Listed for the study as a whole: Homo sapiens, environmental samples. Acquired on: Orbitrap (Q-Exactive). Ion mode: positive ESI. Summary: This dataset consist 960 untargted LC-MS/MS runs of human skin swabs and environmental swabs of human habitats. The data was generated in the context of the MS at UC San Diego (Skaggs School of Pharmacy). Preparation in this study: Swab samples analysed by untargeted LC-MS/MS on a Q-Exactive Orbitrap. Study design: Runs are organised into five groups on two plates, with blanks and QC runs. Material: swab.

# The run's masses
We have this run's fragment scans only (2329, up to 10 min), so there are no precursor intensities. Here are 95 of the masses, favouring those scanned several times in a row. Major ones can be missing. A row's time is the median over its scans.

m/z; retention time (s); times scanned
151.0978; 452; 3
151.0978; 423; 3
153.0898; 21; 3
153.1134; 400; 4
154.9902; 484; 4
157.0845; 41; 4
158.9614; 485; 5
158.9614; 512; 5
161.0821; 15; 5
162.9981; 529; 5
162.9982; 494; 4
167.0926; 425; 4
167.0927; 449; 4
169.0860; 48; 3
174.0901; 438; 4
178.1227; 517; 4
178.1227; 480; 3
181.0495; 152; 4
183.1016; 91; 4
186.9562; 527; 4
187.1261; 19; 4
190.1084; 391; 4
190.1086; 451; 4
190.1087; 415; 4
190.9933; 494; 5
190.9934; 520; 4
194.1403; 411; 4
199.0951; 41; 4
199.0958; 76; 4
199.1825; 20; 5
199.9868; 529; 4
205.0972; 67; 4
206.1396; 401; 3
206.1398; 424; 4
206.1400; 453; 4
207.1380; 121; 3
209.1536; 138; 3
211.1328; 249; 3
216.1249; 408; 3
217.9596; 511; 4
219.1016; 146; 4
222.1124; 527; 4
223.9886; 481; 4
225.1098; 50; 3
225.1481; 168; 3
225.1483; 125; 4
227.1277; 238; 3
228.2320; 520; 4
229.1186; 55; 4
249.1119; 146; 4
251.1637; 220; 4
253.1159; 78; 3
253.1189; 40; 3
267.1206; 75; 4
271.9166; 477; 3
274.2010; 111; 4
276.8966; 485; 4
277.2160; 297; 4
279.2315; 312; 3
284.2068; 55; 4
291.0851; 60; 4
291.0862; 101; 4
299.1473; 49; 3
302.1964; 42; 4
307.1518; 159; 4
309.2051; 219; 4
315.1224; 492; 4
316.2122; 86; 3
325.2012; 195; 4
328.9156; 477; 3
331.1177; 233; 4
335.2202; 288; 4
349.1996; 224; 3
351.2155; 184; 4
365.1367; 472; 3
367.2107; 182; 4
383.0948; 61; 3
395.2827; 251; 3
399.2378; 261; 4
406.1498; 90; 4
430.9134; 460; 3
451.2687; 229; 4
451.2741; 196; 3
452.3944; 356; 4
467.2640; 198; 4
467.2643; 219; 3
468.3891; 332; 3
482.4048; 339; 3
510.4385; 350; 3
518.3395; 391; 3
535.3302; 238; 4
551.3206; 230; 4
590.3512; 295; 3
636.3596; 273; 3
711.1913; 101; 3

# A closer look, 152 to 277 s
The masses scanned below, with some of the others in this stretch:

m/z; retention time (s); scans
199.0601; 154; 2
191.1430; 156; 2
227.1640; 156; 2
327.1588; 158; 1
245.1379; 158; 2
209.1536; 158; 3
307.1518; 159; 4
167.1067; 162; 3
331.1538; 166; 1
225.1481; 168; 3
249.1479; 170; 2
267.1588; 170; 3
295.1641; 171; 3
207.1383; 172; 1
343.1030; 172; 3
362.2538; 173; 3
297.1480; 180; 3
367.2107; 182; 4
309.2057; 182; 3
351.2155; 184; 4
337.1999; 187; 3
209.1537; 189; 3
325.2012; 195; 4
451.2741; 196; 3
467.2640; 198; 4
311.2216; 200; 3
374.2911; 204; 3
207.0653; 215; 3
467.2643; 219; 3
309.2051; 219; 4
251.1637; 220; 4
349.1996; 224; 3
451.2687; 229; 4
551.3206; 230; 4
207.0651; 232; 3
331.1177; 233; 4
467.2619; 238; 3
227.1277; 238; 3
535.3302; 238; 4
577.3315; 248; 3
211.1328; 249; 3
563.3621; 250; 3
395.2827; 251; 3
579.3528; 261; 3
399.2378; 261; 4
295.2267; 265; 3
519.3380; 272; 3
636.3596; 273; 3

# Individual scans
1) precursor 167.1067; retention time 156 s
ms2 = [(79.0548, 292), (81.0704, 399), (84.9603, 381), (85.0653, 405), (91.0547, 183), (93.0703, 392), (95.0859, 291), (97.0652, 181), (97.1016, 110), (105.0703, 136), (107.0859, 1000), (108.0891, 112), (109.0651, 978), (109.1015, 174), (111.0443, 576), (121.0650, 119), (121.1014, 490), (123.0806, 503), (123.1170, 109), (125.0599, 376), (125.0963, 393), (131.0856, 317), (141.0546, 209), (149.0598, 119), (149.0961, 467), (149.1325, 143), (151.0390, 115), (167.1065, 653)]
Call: Composition C10H15O2+; not identified further.
Fragment ions:
m/z 79.0548 C6H7+ (C4H8O2 lost)
m/z 81.0704 C6H9+ (C4H6O2 lost)
m/z 85.0653 C5H9O+ (C5H6O lost)
m/z 91.0547 C7H7+ (C3H8O2 lost)
m/z 93.0703 C7H9+ (C3H6O2 lost)
m/z 95.0859 C7H11+ (C3H4O2 lost)
m/z 97.0652 C6H9O+ (C4H6O lost)
m/z 97.1016 C7H13+ (C3H2O2 lost)
m/z 105.0703 C8H9+ (C2H6O2 lost)
m/z 107.0859 C8H11+ (C2H4O2 lost)
m/z 109.0651 C7H9O+ (C3H6O lost)
m/z 109.1015 C8H13+ (C2H2O2 lost)
m/z 111.0443 C6H7O2+ (C4H8 lost)
m/z 121.0650 C8H9O+ (C2H6O lost)
m/z 123.1170 C9H15+ (CO2 lost)
m/z 125.0599 C7H9O2+ (C3H6 lost)
m/z 131.0856 C10H11+ (2 H2O lost)
m/z 149.0961 C10H13O+ (H2O lost)
m/z 167.1065 C10H15O2+ (precursor)

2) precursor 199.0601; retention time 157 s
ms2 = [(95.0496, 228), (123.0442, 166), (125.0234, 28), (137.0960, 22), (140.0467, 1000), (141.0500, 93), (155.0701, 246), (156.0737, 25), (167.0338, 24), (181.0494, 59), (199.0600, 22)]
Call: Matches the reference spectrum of Syringic acid. Formula C9H10O5, ion [M+H]+, structure COc1cc(C(=O)O)cc(OC)c1O.
Fragment ions:
m/z 95.0496 C6H7O+
m/z 123.0442 C7H7O2+ (C2H4O3 lost)
m/z 125.0234 C6H5O3+ (C3H6O2 lost)
m/z 140.0467 C7H8O3+•
m/z 155.0701 C8H11O3+ (CO2 lost)
m/z 167.0338 C8H7O4+ (CH4O lost)
m/z 181.0494 C9H9O4+ (H2O lost)
m/z 199.0600 C9H11O5+ (precursor)

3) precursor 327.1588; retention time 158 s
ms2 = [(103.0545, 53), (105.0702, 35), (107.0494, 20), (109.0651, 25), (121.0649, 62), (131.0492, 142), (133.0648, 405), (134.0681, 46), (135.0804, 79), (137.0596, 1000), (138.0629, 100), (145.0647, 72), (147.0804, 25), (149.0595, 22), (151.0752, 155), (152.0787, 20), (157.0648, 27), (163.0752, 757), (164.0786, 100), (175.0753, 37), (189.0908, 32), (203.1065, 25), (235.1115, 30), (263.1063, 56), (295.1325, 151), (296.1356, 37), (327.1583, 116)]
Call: Composition C20H23O4+; not identified further.
Fragment ions:
m/z 103.0545 C8H7+
m/z 121.0649 C8H9O+
m/z 131.0492 C9H7O+
m/z 133.0648 C9H9O+
m/z 137.0596 C8H9O2+
m/z 145.0647 C10H9O+
m/z 151.0752 C9H11O2+
m/z 163.0752 C10H11O2+
m/z 263.1063 C18H15O2+
m/z 295.1325 C19H19O3+ (CH4O lost)
m/z 327.1583 C20H23O4+ (precursor)

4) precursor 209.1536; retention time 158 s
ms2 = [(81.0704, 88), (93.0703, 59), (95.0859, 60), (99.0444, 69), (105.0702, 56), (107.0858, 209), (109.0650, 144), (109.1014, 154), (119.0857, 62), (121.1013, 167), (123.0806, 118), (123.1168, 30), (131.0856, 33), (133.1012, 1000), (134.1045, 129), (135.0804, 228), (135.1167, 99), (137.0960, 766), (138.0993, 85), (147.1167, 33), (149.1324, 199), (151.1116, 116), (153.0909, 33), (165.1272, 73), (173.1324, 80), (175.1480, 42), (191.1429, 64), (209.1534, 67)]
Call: Composition C13H21O2+; not identified further.
Fragment ions:
m/z 81.0704 C6H9+
m/z 93.0703 C7H9+
m/z 95.0859 C7H11+
m/z 99.0444 C5H7O2+
m/z 105.0702 C8H9+
m/z 107.0858 C8H11+
m/z 109.0650 C7H9O+
m/z 109.1014 C8H13+
m/z 119.0857 C9H11+ (C4H10O2 lost)
m/z 133.1012 C10H13+ (C3H8O2 lost)
m/z 135.1167 C10H15+ (C3H6O2 lost)
m/z 137.0960 C9H13O+ (C4H8O lost)
m/z 149.1324 C11H17+ (C2H4O2 lost)
m/z 151.1116 C10H15O+ (C3H6O lost)
m/z 165.1272 C11H17O+ (C2H4O lost)
m/z 173.1324 C13H17+ (2 H2O lost)
m/z 191.1429 C13H19O+ (H2O lost)
m/z 209.1534 C13H21O2+ (precursor)

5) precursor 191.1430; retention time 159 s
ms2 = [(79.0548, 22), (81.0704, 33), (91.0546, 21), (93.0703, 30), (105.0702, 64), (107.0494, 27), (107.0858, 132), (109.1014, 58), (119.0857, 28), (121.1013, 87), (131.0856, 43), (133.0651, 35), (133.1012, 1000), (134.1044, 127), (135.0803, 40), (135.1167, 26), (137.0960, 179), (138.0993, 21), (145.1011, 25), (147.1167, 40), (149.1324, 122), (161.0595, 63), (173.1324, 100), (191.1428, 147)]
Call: Composition C13H19O+; not identified further.
Fragment ions:
m/z 105.0702 C8H9+ (C5H10O lost)
m/z 107.0858 C8H11+ (C5H8O lost)
m/z 109.1014 C8H13+ (C5H6O lost)
m/z 131.0856 C10H11+ (C3H8O lost)
m/z 133.1012 C10H13+ (C3H6O lost)
m/z 137.0960 C9H13O+ (C4H6 lost)
m/z 147.1167 C11H15+ (C2H4O lost)
m/z 149.1324 C11H17+ (C2H2O lost)
m/z 173.1324 C13H17+ (H2O lost)
m/z 191.1428 C13H19O+ (precursor)

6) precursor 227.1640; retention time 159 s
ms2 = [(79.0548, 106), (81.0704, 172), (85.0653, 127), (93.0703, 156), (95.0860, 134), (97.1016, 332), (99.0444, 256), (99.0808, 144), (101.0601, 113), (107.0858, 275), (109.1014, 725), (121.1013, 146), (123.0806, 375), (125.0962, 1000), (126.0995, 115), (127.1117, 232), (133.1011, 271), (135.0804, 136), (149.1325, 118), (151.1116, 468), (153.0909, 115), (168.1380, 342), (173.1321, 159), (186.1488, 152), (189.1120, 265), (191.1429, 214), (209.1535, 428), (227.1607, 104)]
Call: Composition C13H23O3+; not identified further.
Fragment ions:
m/z 79.0548 C6H7+
m/z 81.0704 C6H9+
m/z 85.0653 C5H9O+
m/z 93.0703 C7H9+
m/z 95.0860 C7H11+
m/z 97.1016 C7H13+
m/z 99.0444 C5H7O2+
m/z 99.0808 C6H11O+
m/z 101.0601 C5H9O2+
m/z 107.0858 C8H11+
m/z 109.1014 C8H13+
m/z 127.1117 C8H15O+
m/z 133.1011 C10H13+
m/z 149.1325 C11H17+ (C2H6O3 lost)
m/z 151.1116 C10H15O+ (C3H8O2 lost)
m/z 153.0909 C9H13O2+ (C4H10O lost)
m/z 173.1321 C13H17+ (3 H2O lost)
m/z 191.1429 C13H19O+ (2 H2O lost)
m/z 209.1535 C13H21O2+ (H2O lost)

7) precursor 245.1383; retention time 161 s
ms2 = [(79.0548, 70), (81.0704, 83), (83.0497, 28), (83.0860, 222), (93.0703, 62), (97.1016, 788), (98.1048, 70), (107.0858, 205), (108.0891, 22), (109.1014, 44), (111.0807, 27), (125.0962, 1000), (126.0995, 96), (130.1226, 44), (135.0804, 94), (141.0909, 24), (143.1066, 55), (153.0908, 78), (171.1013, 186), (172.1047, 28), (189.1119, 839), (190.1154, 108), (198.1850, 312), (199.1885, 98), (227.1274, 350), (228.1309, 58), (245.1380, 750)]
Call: Composition C12H21O5+; not identified further.
Fragment ions:
m/z 79.0548 C6H7+
m/z 81.0704 C6H9+
m/z 83.0860 C6H11+
m/z 93.0703 C7H9+
m/z 97.1016 C7H13+
m/z 107.0858 C8H11+
m/z 109.1014 C8H13+
m/z 143.1066 C8H15O2+
m/z 153.0908 C9H13O2+ (C3H8O3 lost)
m/z 171.1013 C9H15O3+ (C3H6O2 lost)
m/z 189.1119 C9H17O4+ (C3H4O lost)
m/z 227.1274 C12H19O4+ (H2O lost)
m/z 245.1380 C12H21O5+ (precursor)

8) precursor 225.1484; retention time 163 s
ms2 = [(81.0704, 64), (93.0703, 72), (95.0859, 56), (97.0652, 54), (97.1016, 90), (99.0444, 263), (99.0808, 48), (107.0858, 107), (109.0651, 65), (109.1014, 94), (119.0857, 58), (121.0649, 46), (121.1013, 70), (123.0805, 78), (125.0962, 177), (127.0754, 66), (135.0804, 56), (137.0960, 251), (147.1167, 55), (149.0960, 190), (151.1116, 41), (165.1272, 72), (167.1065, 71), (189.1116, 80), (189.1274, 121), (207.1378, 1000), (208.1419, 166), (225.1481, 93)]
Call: Composition C13H21O3+; not identified further.
Fragment ions:
m/z 81.0704 C6H9+
m/z 93.0703 C7H9+
m/z 95.0859 C7H11+
m/z 97.0652 C6H9O+
m/z 97.1016 C7H13+
m/z 99.0444 C5H7O2+
m/z 99.0808 C6H11O+
m/z 107.0858 C8H11+
m/z 109.0651 C7H9O+
m/z 109.1014 C8H13+
m/z 119.0857 C9H11+
m/z 121.0649 C8H9O+
m/z 127.0754 C7H11O2+ (C6H10O lost)
m/z 137.0960 C9H13O+ (C4H8O2 lost)
m/z 147.1167 C11H15+ (C2H6O3 lost)
m/z 149.0960 C10H13O+ (C3H8O2 lost)
m/z 151.1116 C10H15O+ (C3H6O2 lost)
m/z 165.1272 C11H17O+ (C2H4O2 lost)
m/z 167.1065 C10H15O2+ (C3H6O lost)
m/z 189.1274 C13H17O+ (2 H2O lost)
m/z 207.1378 C13H19O2+ (H2O lost)
m/z 225.1481 C13H21O3+ (precursor)

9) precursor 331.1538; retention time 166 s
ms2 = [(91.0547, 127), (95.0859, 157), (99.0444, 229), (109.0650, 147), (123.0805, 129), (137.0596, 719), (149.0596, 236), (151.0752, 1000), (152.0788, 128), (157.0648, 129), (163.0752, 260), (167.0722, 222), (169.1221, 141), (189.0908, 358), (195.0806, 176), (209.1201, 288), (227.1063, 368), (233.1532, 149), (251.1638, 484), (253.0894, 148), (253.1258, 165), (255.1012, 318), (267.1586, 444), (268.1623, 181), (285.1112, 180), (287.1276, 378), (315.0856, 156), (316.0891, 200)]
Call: Composition C19H23O5+; not identified further.
Fragment ions:
m/z 91.0547 C7H7+
m/z 95.0859 C7H11+
m/z 99.0444 C5H7O2+
m/z 109.0650 C7H9O+
m/z 137.0596 C8H9O2+
m/z 149.0596 C9H9O2+
m/z 151.0752 C9H11O2+
m/z 157.0648 C11H9O+
m/z 163.0752 C10H11O2+
m/z 169.1221 C10H17O2+
m/z 189.0908 C12H13O2+
m/z 195.0806 C14H11O+
m/z 227.1063 C15H15O2+
m/z 233.1532 C15H21O2+ (C4H2O3 lost)
m/z 255.1012 C16H15O3+ (C3H8O2 lost)
m/z 285.1112 C17H17O4+ (C2H6O lost)
m/z 287.1276 C17H19O4+ (C2H4O lost)

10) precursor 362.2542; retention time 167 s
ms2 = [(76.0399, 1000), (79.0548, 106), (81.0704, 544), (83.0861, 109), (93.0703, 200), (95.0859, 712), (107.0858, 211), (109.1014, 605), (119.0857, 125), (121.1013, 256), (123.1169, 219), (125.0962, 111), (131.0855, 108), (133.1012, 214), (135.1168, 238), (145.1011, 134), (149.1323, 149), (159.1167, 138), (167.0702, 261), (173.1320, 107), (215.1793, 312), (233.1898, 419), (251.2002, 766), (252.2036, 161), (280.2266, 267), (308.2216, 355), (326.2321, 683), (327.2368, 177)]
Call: Likely formula C18H35NO6 ([M+H]+, ion C18H36NO6+). Likely class: Carboxylic acids and derivatives.
Ranked candidates for C18H35NO6 [M+H]+:
O=C(O)CNC(=O)CCCCCCCC(O)C(O)CCCCCCO (in silico), p=0.16
other, p=0.84
Fragment ions:
m/z 76.0399 C2H6NO2+
m/z 79.0548 C6H7+
m/z 81.0704 C6H9+
m/z 83.0861 C6H11+
m/z 93.0703 C7H9+
m/z 95.0859 C7H11+
m/z 107.0858 C8H11+
m/z 109.1014 C8H13+
m/z 119.0857 C9H11+
m/z 123.1169 C9H15+
m/z 131.0855 C10H11+
m/z 133.1012 C10H13+
m/z 135.1168 C10H15+
m/z 145.1011 C11H13+
m/z 149.1323 C11H17+
m/z 159.1167 C12H15+
m/z 167.0702 C9H11O3+
m/z 173.1320 C13H17+
m/z 215.1793 C16H23+
m/z 233.1898 C16H25O+
m/z 251.2002 C16H27O2+
m/z 280.2266 C17H30NO2+
m/z 308.2216 C18H30NO3+ (3 H2O lost)
m/z 326.2321 C18H32NO4+ (2 H2O lost)

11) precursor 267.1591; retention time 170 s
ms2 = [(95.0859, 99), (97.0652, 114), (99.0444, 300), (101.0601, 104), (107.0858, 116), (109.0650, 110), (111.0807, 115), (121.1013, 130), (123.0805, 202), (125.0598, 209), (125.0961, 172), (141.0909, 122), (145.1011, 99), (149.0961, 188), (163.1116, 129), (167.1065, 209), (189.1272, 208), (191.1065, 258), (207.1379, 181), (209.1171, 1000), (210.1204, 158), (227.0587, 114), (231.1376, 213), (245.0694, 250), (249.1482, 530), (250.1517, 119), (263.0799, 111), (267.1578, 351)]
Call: Composition C15H23O4+; not identified further.
Fragment ions:
m/z 95.0859 C7H11+
m/z 97.0652 C6H9O+
m/z 99.0444 C5H7O2+
m/z 101.0601 C5H9O2+
m/z 107.0858 C8H11+
m/z 109.0650 C7H9O+
m/z 111.0807 C7H11O+
m/z 125.0598 C7H9O2+
m/z 141.0909 C8H13O2+
m/z 145.1011 C11H13+
m/z 149.0961 C10H13O+
m/z 163.1116 C11H15O+
m/z 167.1065 C10H15O2+
m/z 189.1272 C13H17O+ (C2H6O3 lost)
m/z 191.1065 C12H15O2+ (C3H8O2 lost)
m/z 207.1379 C13H19O2+ (C2H4O2 lost)
m/z 209.1171 C12H17O3+ (C3H6O lost)
m/z 231.1376 C15H19O2+ (2 H2O lost)
m/z 249.1482 C15H21O3+ (H2O lost)
m/z 267.1578 C15H23O4+ (precursor)

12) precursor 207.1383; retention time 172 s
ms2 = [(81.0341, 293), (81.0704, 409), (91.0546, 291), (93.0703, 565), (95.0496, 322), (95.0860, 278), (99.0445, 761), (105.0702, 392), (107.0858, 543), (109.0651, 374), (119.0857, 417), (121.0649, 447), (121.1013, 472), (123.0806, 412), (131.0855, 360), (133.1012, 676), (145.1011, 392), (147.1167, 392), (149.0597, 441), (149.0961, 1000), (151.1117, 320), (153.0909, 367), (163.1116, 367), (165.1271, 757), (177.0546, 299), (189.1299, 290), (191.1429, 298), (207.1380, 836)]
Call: Composition C13H19O2+; not identified further.
Fragment ions:
m/z 81.0341 C5H5O+
m/z 81.0704 C6H9+
m/z 91.0546 C7H7+
m/z 93.0703 C7H9+
m/z 95.0496 C6H7O+
m/z 95.0860 C7H11+
m/z 99.0445 C5H7O2+
m/z 105.0702 C8H9+
m/z 107.0858 C8H11+
m/z 109.0651 C7H9O+ (C6H10O lost)
m/z 119.0857 C9H11+ (C4H8O2 lost)
m/z 121.0649 C8H9O+ (C5H10O lost)
m/z 131.0855 C10H11+ (C3H8O2 lost)
m/z 133.1012 C10H13+ (C3H6O2 lost)
m/z 145.1011 C11H13+ (C2H6O2 lost)
m/z 147.1167 C11H15+ (C2H4O2 lost)
m/z 149.0597 C9H9O2+ (C4H10 lost)
m/z 149.0961 C10H13O+ (C3H6O lost)
m/z 151.1117 C10H15O+ (C3H4O lost)
m/z 153.0909 C9H13O2+ (C4H6 lost)
m/z 163.1116 C11H15O+ (C2H4O lost)
m/z 165.1271 C11H17O+ (C2H2O lost)
m/z 207.1380 C13H19O2+ (precursor)

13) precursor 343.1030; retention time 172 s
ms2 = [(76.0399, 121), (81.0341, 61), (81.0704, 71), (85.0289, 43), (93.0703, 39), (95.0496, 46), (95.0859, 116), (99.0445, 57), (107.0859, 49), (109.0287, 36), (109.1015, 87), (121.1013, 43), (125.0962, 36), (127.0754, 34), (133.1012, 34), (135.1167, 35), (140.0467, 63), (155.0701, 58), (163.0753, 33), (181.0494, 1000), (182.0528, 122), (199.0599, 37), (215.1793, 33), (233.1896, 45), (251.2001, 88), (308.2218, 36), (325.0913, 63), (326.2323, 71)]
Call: Composition C15H19O9+; not identified further.
Fragment ions:
m/z 81.0341 C5H5O+
m/z 81.0704 C6H9+
m/z 85.0289 C4H5O2+
m/z 95.0496 C6H7O+
m/z 95.0859 C7H11+
m/z 99.0445 C5H7O2+
m/z 107.0859 C8H11+
m/z 109.1015 C8H13+
m/z 155.0701 C8H11O3+
m/z 181.0494 C9H9O4+
m/z 325.0913 C15H17O8+ (H2O lost)

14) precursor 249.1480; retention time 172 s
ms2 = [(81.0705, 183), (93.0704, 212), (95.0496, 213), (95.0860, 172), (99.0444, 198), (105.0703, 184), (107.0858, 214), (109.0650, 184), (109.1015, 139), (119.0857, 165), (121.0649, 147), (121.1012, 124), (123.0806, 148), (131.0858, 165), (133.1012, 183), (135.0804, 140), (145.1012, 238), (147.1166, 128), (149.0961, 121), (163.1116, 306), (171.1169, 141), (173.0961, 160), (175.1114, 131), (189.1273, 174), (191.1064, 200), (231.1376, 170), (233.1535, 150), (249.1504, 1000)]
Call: Formula C15H20O3, ion [M+H]+. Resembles Eremofortin B (C=C(C)C1CC2(C)C(=CC1=O)C1OC1C(O)C2C) but not peak for peak; possibly an isomer. Alternative with the same formula: CC(C)=C1CC2(C)C(=CC1=O)C1OC1C(O)C2C.
Fragment ions:
m/z 81.0705 C6H9+
m/z 93.0704 C7H9+
m/z 95.0496 C6H7O+
m/z 95.0860 C7H11+
m/z 105.0703 C8H9+
m/z 107.0858 C8H11+
m/z 109.0650 C7H9O+
m/z 119.0857 C9H11+
m/z 121.0649 C8H9O+
m/z 131.0858 C10H11+
m/z 133.1012 C10H13+
m/z 145.1012 C11H13+
m/z 147.1166 C11H15+
m/z 149.0961 C10H13O+
m/z 163.1116 C11H15O+ (C4H6O2 lost)
m/z 173.0961 C12H13O+ (C3H8O2 lost)
m/z 175.1114 C12H15O+ (C3H6O2 lost)
m/z 189.1273 C13H17O+ (C2H4O2 lost)
m/z 191.1064 C12H15O2+ (C3H6O lost)
m/z 249.1504 C15H21O3+ (precursor)

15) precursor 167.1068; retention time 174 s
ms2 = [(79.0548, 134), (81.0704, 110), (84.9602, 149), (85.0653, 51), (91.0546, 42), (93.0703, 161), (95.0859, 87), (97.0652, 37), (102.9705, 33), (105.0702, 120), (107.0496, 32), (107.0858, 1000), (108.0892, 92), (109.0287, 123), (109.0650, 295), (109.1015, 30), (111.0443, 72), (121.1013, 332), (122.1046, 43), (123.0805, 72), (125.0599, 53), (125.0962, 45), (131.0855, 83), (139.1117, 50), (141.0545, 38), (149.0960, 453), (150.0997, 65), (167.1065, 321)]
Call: Composition C10H15O2+; not identified further.
Fragment ions:
m/z 79.0548 C6H7+ (C4H8O2 lost)
m/z 81.0704 C6H9+ (C4H6O2 lost)
m/z 85.0653 C5H9O+ (C5H6O lost)
m/z 91.0546 C7H7+ (C3H8O2 lost)
m/z 93.0703 C7H9+ (C3H6O2 lost)
m/z 95.0859 C7H11+ (C3H4O2 lost)
m/z 105.0702 C8H9+ (C2H6O2 lost)
m/z 107.0858 C8H11+ (C2H4O2 lost)
m/z 109.0287 C6H5O2+ (C4H10 lost)
m/z 109.0650 C7H9O+ (C3H6O lost)
m/z 111.0443 C6H7O2+ (C4H8 lost)
m/z 125.0599 C7H9O2+ (C3H6 lost)
m/z 131.0855 C10H11+ (2 H2O lost)
m/z 139.1117 C9H15O+ (CO lost)
m/z 149.0960 C10H13O+ (H2O lost)
m/z 167.1065 C10H15O2+ (precursor)

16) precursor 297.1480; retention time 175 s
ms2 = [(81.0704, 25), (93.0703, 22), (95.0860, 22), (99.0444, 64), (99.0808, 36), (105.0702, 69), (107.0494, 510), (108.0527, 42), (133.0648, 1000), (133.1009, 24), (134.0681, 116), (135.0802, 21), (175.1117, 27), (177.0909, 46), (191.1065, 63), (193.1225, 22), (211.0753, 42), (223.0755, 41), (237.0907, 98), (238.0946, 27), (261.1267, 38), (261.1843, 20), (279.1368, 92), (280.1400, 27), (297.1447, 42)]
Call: Composition C19H21O3+; not identified further.
Fragment ions:
m/z 99.0444 C5H7O2+
m/z 105.0702 C8H9+
m/z 107.0494 C7H7O+
m/z 133.0648 C9H9O+
m/z 177.0909 C11H13O2+
m/z 191.1065 C12H15O2+
m/z 211.0753 C14H11O2+ (C5H10O lost)
m/z 223.0755 C15H11O2+ (C4H10O lost)
m/z 237.0907 C16H13O2+ (C3H8O lost)
m/z 279.1368 C19H19O2+ (H2O lost)

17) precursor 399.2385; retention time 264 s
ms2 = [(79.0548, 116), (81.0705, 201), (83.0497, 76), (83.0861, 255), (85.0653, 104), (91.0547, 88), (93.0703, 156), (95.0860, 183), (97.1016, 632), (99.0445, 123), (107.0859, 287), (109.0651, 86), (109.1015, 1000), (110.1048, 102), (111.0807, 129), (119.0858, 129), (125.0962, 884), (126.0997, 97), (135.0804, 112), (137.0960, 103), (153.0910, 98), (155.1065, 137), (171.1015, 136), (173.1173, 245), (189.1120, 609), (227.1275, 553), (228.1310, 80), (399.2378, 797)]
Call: Likely formula C21H34O7 ([M+H]+, ion C21H35O7+).
Fragment ions:
m/z 79.0548 C6H7+
m/z 81.0705 C6H9+
m/z 83.0497 C5H7O+
m/z 83.0861 C6H11+
m/z 85.0653 C5H9O+
m/z 91.0547 C7H7+
m/z 93.0703 C7H9+
m/z 95.0860 C7H11+
m/z 97.1016 C7H13+
m/z 99.0445 C5H7O2+
m/z 107.0859 C8H11+
m/z 109.0651 C7H9O+
m/z 109.1015 C8H13+
m/z 111.0807 C7H11O+
m/z 119.0858 C9H11+
m/z 137.0960 C9H13O+
m/z 153.0910 C9H13O2+
m/z 155.1065 C9H15O2+
m/z 171.1015 C9H15O3+
m/z 173.1173 C9H17O3+
m/z 189.1120 C9H17O4+
m/z 227.1275 C12H19O4+
m/z 399.2378 C21H35O7+ (precursor)

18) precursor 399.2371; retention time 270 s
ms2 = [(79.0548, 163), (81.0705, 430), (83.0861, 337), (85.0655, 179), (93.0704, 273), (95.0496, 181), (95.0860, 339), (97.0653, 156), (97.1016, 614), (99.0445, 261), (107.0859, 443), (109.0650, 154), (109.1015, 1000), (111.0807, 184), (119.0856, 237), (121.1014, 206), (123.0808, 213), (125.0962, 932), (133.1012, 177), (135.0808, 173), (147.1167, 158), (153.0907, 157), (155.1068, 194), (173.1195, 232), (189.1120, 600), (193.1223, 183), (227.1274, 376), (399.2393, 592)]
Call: Tentative composition C21H35O7+. A better scan would help confirm this.
Fragment ions:
m/z 79.0548 C6H7+
m/z 81.0705 C6H9+
m/z 83.0861 C6H11+
m/z 85.0655 C5H9O+
m/z 93.0704 C7H9+
m/z 95.0496 C6H7O+
m/z 95.0860 C7H11+
m/z 97.0653 C6H9O+
m/z 97.1016 C7H13+
m/z 99.0445 C5H7O2+
m/z 107.0859 C8H11+
m/z 109.0650 C7H9O+
m/z 109.1015 C8H13+
m/z 111.0807 C7H11O+
m/z 119.0856 C9H11+
m/z 133.1012 C10H13+
m/z 147.1167 C11H15+
m/z 153.0907 C9H13O2+
m/z 155.1068 C9H15O2+
m/z 189.1120 C9H17O4+
m/z 193.1223 C12H17O2+
m/z 227.1274 C12H19O4+
m/z 399.2393 C21H35O7+ (precursor)

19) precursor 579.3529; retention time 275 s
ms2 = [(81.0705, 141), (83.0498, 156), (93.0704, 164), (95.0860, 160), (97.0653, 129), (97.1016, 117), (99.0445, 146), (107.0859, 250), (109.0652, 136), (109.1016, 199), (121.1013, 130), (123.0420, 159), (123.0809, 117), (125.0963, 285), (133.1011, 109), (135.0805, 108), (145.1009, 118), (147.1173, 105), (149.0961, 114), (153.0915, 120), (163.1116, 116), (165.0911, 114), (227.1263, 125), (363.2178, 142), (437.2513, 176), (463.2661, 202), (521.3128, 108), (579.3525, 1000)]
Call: Tentative composition C32H51O9+. A better scan would help confirm this.
Fragment ions:
m/z 81.0705 C6H9+
m/z 83.0498 C5H7O+
m/z 93.0704 C7H9+
m/z 95.0860 C7H11+
m/z 97.0653 C6H9O+
m/z 97.1016 C7H13+
m/z 99.0445 C5H7O2+
m/z 107.0859 C8H11+
m/z 109.0652 C7H9O+
m/z 109.1016 C8H13+
m/z 133.1011 C10H13+
m/z 145.1009 C11H13+
m/z 147.1173 C11H15+
m/z 149.0961 C10H13O+
m/z 153.0915 C9H13O2+
m/z 163.1116 C11H15O+
m/z 165.0911 C10H13O2+
m/z 363.2178 C21H31O5+
m/z 521.3128 C29H45O8+ (C3H6O lost)
m/z 579.3525 C32H51O9+ (precursor)

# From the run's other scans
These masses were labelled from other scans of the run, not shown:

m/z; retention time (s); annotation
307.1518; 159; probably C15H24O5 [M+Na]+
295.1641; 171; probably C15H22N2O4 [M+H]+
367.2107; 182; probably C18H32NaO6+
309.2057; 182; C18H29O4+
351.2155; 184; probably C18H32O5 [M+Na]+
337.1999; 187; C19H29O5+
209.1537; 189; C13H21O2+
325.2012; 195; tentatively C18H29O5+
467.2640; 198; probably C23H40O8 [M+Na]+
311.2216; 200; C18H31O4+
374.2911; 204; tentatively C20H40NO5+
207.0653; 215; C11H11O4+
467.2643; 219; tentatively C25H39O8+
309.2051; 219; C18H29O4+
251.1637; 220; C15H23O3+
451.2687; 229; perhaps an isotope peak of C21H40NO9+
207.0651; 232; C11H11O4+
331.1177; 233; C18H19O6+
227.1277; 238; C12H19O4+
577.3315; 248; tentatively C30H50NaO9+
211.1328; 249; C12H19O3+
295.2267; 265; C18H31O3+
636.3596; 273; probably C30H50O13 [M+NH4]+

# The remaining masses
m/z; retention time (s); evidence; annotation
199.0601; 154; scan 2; putatively Syringic acid, C9H10O5 [M+H]+
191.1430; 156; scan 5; C13H19O+
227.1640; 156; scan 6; C13H23O3+
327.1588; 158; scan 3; C20H23O4+
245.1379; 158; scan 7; C12H21O5+
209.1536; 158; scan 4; C13H21O2+
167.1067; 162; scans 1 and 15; C10H15O2+
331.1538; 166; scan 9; C19H23O5+
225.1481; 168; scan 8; C13H21O3+
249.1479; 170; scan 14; tentatively Eremofortin B or an isomer, C15H20O3 [M+H]+
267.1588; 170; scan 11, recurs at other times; C15H23O4+ (perhaps background, or a peak's tail)
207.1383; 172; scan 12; C13H19O2+
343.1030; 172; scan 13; C15H19O9+
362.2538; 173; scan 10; probably C18H35NO6 [M+H]+
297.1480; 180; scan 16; C19H21O3+
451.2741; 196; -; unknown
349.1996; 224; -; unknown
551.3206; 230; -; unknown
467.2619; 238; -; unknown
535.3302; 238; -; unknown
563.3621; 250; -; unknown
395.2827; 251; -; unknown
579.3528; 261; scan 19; tentatively C32H51O9+
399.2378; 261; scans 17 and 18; probably C21H34O7 [M+H]+
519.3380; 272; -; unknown